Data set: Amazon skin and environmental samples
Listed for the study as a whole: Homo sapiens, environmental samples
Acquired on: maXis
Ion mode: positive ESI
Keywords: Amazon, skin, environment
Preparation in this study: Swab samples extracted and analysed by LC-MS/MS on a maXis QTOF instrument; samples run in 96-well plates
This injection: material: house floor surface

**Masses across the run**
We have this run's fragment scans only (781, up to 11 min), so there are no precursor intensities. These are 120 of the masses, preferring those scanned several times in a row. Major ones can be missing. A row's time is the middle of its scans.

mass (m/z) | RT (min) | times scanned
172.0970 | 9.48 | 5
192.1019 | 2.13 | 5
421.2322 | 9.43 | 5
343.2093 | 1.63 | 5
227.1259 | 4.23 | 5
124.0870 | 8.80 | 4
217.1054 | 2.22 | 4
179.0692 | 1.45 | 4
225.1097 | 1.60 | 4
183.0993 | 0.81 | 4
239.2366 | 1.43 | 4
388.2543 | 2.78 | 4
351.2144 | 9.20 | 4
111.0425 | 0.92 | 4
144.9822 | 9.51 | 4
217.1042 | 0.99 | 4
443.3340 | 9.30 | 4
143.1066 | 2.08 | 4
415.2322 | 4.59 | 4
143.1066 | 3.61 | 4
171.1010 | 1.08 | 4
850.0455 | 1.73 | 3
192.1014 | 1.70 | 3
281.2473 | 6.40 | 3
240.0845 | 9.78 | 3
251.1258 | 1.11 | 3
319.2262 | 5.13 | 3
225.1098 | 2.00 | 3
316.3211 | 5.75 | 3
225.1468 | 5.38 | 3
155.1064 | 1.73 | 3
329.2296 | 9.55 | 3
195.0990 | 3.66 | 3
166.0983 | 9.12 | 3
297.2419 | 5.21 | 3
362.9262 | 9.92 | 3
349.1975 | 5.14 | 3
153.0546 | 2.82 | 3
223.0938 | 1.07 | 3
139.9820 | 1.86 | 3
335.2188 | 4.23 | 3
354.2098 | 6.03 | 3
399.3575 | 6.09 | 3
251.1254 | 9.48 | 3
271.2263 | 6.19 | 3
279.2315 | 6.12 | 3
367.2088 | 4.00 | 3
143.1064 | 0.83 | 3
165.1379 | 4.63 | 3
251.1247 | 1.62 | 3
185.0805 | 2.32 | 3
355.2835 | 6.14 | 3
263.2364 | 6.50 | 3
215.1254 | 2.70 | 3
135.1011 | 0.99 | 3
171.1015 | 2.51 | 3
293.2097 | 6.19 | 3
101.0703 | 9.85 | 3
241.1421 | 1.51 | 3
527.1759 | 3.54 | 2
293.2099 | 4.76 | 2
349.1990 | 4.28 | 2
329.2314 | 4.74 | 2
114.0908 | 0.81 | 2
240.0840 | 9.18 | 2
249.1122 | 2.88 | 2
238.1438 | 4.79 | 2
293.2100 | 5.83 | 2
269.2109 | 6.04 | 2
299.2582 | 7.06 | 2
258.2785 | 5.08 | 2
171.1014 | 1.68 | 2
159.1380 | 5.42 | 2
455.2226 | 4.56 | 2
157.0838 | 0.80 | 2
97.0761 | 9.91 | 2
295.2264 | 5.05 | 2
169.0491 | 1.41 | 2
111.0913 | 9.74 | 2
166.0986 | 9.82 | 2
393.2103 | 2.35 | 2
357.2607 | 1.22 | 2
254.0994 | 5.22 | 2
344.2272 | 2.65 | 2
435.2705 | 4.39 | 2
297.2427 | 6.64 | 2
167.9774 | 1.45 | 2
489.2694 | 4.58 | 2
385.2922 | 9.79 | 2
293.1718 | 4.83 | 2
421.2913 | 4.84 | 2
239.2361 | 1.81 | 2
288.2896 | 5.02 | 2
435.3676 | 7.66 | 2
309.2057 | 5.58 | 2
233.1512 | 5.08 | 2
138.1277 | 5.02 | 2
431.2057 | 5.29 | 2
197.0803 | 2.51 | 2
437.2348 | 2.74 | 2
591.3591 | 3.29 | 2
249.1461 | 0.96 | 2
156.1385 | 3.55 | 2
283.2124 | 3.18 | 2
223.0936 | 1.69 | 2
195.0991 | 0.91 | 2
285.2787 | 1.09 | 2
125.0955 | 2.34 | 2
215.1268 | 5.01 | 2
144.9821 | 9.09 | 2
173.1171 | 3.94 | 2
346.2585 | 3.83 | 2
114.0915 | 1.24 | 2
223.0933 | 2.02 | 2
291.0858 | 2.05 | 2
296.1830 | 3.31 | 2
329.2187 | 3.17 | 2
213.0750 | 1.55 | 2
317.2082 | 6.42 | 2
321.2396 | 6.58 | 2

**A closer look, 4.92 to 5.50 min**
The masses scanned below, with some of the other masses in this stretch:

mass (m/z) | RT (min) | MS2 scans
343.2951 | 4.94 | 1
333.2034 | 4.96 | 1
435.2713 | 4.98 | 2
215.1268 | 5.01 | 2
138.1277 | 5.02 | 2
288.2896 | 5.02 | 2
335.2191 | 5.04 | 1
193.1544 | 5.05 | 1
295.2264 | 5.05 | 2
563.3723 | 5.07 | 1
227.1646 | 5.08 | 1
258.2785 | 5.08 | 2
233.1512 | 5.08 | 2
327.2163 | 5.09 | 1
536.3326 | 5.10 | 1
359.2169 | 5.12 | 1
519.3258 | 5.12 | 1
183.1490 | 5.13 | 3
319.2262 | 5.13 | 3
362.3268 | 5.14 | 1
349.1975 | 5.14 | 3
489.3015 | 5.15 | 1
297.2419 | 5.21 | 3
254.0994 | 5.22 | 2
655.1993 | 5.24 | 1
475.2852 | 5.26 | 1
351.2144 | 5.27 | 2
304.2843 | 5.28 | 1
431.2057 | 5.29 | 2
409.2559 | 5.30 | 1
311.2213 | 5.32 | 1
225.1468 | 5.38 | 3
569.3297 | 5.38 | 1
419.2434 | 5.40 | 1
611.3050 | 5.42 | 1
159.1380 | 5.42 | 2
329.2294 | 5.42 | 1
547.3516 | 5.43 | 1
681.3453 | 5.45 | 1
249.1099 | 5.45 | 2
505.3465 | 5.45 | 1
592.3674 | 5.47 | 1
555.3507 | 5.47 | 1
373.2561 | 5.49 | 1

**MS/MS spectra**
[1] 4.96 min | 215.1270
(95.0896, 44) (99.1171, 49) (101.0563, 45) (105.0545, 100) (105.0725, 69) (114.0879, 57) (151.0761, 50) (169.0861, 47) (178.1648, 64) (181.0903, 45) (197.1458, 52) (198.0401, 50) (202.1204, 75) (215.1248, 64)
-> Fragments with one fitting formula: 105.0545 C4H9O3+, 99.1171 C7H15+.

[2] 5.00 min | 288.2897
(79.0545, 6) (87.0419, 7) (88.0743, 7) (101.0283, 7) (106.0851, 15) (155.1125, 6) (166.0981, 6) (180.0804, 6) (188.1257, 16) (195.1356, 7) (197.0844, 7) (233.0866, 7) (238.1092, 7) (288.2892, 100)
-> Ion formula probably C17H38NO2+.

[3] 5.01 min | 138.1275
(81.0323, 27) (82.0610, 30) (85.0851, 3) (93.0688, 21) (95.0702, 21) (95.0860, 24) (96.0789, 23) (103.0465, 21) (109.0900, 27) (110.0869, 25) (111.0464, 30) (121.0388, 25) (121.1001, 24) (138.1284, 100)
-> Ion formula probably C9H16N+.

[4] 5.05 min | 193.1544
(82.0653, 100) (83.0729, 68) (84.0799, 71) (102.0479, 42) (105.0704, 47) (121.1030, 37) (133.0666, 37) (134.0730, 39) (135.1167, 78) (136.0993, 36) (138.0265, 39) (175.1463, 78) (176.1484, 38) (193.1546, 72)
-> Unknown.

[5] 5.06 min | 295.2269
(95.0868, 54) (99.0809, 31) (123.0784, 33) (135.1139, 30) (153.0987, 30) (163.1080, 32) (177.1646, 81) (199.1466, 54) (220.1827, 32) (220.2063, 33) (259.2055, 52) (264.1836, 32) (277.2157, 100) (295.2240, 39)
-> Composition C18H31O3+; not identified further. Much of the strong signal is not assigned to this ion.

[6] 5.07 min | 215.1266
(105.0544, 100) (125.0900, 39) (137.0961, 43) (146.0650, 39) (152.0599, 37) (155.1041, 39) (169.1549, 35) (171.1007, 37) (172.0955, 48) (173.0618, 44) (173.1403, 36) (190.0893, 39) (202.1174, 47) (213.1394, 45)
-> Ion formula probably C11H19O4+. A better scan would help confirm this. Much of the strong signal is not assigned to this ion.

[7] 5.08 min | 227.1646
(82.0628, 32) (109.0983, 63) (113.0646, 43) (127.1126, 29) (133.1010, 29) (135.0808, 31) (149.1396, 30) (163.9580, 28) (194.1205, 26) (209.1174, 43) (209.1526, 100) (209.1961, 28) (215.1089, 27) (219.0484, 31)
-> Composition C13H23O3+; not identified further. Much of the strong signal is not assigned to this ion.

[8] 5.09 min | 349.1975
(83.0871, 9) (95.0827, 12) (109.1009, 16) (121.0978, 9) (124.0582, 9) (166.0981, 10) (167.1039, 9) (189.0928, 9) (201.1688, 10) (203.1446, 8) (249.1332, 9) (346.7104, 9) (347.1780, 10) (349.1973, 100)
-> Ion formula probably C18H30NaO5+. This ion alone may not settle the call.

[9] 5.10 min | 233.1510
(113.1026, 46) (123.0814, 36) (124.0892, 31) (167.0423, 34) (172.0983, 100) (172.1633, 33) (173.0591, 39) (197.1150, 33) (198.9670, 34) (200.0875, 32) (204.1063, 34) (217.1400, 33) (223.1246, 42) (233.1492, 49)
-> Fragments with one fitting formula: 123.0814 C8H11O+.

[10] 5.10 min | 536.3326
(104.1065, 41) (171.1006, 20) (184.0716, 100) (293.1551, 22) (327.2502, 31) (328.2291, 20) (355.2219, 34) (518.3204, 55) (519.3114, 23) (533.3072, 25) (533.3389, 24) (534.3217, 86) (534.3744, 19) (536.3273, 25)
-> Losses from the precursor: H2O to 518.3204. Fragments with one fitting formula: 104.1065 C5H14NO+.

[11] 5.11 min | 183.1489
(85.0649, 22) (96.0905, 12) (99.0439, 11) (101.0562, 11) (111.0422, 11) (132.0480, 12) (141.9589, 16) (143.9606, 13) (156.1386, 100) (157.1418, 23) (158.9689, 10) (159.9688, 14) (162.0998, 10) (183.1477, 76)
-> Losses from the precursor: HCN to 156.1386. Fragments with one fitting formula: 156.1386 C9H18NO+.

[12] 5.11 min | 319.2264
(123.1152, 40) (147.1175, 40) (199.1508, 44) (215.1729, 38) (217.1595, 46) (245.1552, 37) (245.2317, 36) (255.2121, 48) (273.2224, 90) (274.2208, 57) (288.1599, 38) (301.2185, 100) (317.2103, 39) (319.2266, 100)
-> Likely formula C20H30O3 ([M+H]+, ion C20H31O3+). Much of the strong signal is not assigned to this ion.

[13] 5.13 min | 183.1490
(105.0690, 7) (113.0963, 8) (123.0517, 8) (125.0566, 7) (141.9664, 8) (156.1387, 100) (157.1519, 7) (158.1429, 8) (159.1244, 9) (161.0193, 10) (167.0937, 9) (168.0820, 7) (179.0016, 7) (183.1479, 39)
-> Likely formula C10H18N2O ([M+H]+, ion C10H19N2O+). A better scan would help confirm this.
Assigned peaks:
  183.1479 precursor
  156.1387 C9H18NO+ (loss of HCN)
  113.0963 C7H13O+ (loss of C3H6N2)
  105.0690 C8H9+

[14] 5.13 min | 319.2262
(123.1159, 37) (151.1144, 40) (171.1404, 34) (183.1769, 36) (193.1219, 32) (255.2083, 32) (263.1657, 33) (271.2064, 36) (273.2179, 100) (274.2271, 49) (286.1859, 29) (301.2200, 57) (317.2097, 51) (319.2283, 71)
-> Ion formula probably C20H31O3+.

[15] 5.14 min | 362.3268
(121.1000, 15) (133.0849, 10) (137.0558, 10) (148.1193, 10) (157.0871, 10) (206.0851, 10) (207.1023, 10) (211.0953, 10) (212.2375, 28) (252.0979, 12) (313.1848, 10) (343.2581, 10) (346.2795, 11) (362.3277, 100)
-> Ion formula probably C20H44NO4+.

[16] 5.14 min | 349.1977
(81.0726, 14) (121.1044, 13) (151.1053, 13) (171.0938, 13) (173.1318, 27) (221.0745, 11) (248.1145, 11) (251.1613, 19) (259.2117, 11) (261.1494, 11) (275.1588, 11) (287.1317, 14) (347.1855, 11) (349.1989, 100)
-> Ion formula probably C18H30NaO5+. This ion alone may not settle the call.

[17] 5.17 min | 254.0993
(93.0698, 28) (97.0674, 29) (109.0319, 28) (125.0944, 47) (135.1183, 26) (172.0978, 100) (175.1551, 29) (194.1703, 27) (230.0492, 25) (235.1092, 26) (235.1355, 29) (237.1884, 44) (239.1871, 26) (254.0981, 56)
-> Fragments with one fitting formula: 93.0698 C7H9+.

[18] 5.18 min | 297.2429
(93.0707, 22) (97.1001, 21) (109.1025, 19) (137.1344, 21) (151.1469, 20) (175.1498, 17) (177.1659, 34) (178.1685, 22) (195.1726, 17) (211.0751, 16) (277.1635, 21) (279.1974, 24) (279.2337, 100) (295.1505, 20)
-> Composition C18H33O3+; not identified further. Much of the strong signal is not assigned to this ion.

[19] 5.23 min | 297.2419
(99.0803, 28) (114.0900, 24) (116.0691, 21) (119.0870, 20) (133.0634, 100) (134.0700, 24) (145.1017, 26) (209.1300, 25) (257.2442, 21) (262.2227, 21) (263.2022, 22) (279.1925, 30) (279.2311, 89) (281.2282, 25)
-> Ion formula probably C18H33O3+.

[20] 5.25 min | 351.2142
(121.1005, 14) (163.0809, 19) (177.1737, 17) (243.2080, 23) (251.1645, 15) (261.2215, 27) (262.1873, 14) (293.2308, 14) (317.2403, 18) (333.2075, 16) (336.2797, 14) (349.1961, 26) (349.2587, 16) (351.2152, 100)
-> Ion formula probably C18H32NaO5+. This ion alone may not settle the call.

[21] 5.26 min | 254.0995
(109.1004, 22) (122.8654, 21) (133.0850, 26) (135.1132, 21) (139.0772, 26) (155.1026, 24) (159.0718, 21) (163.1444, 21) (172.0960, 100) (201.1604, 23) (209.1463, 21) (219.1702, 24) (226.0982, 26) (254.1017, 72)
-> Unknown.

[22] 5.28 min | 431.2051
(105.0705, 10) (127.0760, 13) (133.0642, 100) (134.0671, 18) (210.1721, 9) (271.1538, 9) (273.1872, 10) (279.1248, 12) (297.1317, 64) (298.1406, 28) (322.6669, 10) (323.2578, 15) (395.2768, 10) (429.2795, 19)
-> Ion formula probably C24H31O7+. A better scan would help confirm this.
Assigned peaks:
  298.1406 C15H22O6+•
  297.1317 C15H21O6+ (loss of C9H10O)
  271.1538 C14H23O5+ (loss of C10H8O2)
  133.0642 C9H9O+
  127.0760 C7H11O2+
  105.0705 C8H9+

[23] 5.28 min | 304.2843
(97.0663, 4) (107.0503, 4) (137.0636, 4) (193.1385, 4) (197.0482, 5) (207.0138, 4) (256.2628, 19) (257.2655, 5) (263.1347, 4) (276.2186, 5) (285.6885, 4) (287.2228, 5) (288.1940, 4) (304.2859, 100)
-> Ion formula probably C17H38NO3+. A better scan would help confirm this.

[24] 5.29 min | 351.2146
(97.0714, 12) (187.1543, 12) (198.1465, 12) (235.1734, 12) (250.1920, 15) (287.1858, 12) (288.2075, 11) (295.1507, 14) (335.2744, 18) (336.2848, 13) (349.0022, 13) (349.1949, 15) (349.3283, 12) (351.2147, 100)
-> Ion formula probably C20H31O5+. A better scan would help confirm this. Much of the strong signal is not assigned to this ion.

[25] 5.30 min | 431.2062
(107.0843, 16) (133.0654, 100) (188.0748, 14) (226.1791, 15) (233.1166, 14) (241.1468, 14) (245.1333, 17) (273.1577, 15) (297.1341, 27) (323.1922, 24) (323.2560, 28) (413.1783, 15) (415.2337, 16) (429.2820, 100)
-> Ion formula probably C24H31O7+. A better scan would help confirm this. Much of the strong signal is not assigned to this ion.

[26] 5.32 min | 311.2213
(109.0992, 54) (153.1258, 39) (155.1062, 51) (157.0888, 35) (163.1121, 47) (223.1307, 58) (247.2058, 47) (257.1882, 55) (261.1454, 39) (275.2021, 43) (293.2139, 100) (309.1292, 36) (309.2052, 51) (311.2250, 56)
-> Losses from the precursor: 3 H2O to 257.1882, CH2O2 + H2O to 247.2058. Fragments with one fitting formula: 163.1121 C11H15O+.

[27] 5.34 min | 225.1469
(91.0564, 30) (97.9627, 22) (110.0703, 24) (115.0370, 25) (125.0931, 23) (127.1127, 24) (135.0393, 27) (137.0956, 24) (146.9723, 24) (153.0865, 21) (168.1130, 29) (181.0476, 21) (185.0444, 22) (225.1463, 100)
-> Fragments with one fitting formula: 127.1127 C8H15O+.

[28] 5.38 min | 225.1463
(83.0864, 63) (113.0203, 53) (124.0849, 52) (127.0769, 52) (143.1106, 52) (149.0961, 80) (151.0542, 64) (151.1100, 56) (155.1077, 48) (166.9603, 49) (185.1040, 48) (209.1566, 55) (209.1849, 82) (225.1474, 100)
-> Fragments with one fitting formula: 155.1077 C9H15O2+, 83.0864 C6H11+.

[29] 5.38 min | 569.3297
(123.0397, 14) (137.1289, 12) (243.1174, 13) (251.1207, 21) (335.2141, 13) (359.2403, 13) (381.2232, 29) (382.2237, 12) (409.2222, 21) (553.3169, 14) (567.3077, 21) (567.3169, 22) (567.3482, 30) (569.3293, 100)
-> Ion formula probably C28H50NaO10+. This ion alone may not settle the call.

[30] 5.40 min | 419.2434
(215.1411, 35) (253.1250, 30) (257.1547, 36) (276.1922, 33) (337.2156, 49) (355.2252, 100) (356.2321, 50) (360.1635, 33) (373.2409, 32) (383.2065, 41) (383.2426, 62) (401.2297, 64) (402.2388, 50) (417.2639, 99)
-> Composition C24H35O6+; not identified further.

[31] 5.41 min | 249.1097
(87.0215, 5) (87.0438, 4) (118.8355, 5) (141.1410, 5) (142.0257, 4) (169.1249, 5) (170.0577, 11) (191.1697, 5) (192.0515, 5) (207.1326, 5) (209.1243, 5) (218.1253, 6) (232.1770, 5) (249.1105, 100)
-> Ion formula probably C12H18NaO4+.

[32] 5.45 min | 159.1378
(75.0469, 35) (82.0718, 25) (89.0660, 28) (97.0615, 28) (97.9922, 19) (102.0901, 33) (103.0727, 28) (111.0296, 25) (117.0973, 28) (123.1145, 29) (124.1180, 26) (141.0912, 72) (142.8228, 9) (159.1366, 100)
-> Composition C9H19O2+; not identified further. A better scan would help confirm this. Much of the strong signal is not assigned to this ion.

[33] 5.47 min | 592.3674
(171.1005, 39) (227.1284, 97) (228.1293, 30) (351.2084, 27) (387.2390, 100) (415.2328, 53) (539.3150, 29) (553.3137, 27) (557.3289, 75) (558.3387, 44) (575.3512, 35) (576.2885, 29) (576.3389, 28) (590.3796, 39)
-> Losses from the precursor: H2O + NH3 to 557.3289.

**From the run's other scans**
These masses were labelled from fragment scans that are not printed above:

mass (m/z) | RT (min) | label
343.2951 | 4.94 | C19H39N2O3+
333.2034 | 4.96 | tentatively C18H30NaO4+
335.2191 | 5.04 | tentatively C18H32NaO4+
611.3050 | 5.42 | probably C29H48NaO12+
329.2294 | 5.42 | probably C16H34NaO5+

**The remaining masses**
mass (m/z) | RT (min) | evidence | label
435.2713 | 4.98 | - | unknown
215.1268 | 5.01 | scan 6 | tentatively C11H19O4+ (the spectrum may be mixed)
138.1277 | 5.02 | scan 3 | tentatively C9H16N+
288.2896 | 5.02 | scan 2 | tentatively C17H38NO2+
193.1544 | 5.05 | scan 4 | unknown
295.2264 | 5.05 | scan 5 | probably C18H31O3+ (the spectrum may be mixed)
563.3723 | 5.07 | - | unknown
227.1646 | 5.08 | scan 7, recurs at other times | probably C13H23O3+ (the spectrum may be mixed) (perhaps background, or a peak's tail)
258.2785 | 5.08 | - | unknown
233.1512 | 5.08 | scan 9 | unknown
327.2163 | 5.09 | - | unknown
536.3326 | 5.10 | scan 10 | unknown
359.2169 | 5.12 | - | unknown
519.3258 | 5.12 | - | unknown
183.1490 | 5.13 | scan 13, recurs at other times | probably C10H18N2O [M+H]+ (perhaps background, or a peak's tail)
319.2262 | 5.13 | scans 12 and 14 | probably C20H30O3 [M+H]+ (the spectrum may be mixed)
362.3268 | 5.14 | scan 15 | tentatively C20H44NO4+
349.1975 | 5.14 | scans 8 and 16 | tentatively C18H30NaO5+
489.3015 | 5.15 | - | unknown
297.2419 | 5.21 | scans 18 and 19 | probably C18H33O3+ (the spectrum may be mixed)
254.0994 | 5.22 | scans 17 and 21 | unknown
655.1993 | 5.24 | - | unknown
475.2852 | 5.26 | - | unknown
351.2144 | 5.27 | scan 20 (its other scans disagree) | tentatively C18H32NaO5+
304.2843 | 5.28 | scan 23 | tentatively C17H38NO3+
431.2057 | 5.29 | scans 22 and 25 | tentatively C24H31O7+
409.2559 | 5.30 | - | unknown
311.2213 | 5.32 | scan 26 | unknown
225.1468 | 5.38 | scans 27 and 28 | unknown
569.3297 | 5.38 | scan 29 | tentatively C28H50NaO10+
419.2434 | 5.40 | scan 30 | probably C24H35O6+
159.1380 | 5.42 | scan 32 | probably C9H19O2+ (the spectrum may be mixed)
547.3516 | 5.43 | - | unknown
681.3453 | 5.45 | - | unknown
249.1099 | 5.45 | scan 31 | tentatively C12H18NaO4+
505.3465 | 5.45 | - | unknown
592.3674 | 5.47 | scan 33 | unknown
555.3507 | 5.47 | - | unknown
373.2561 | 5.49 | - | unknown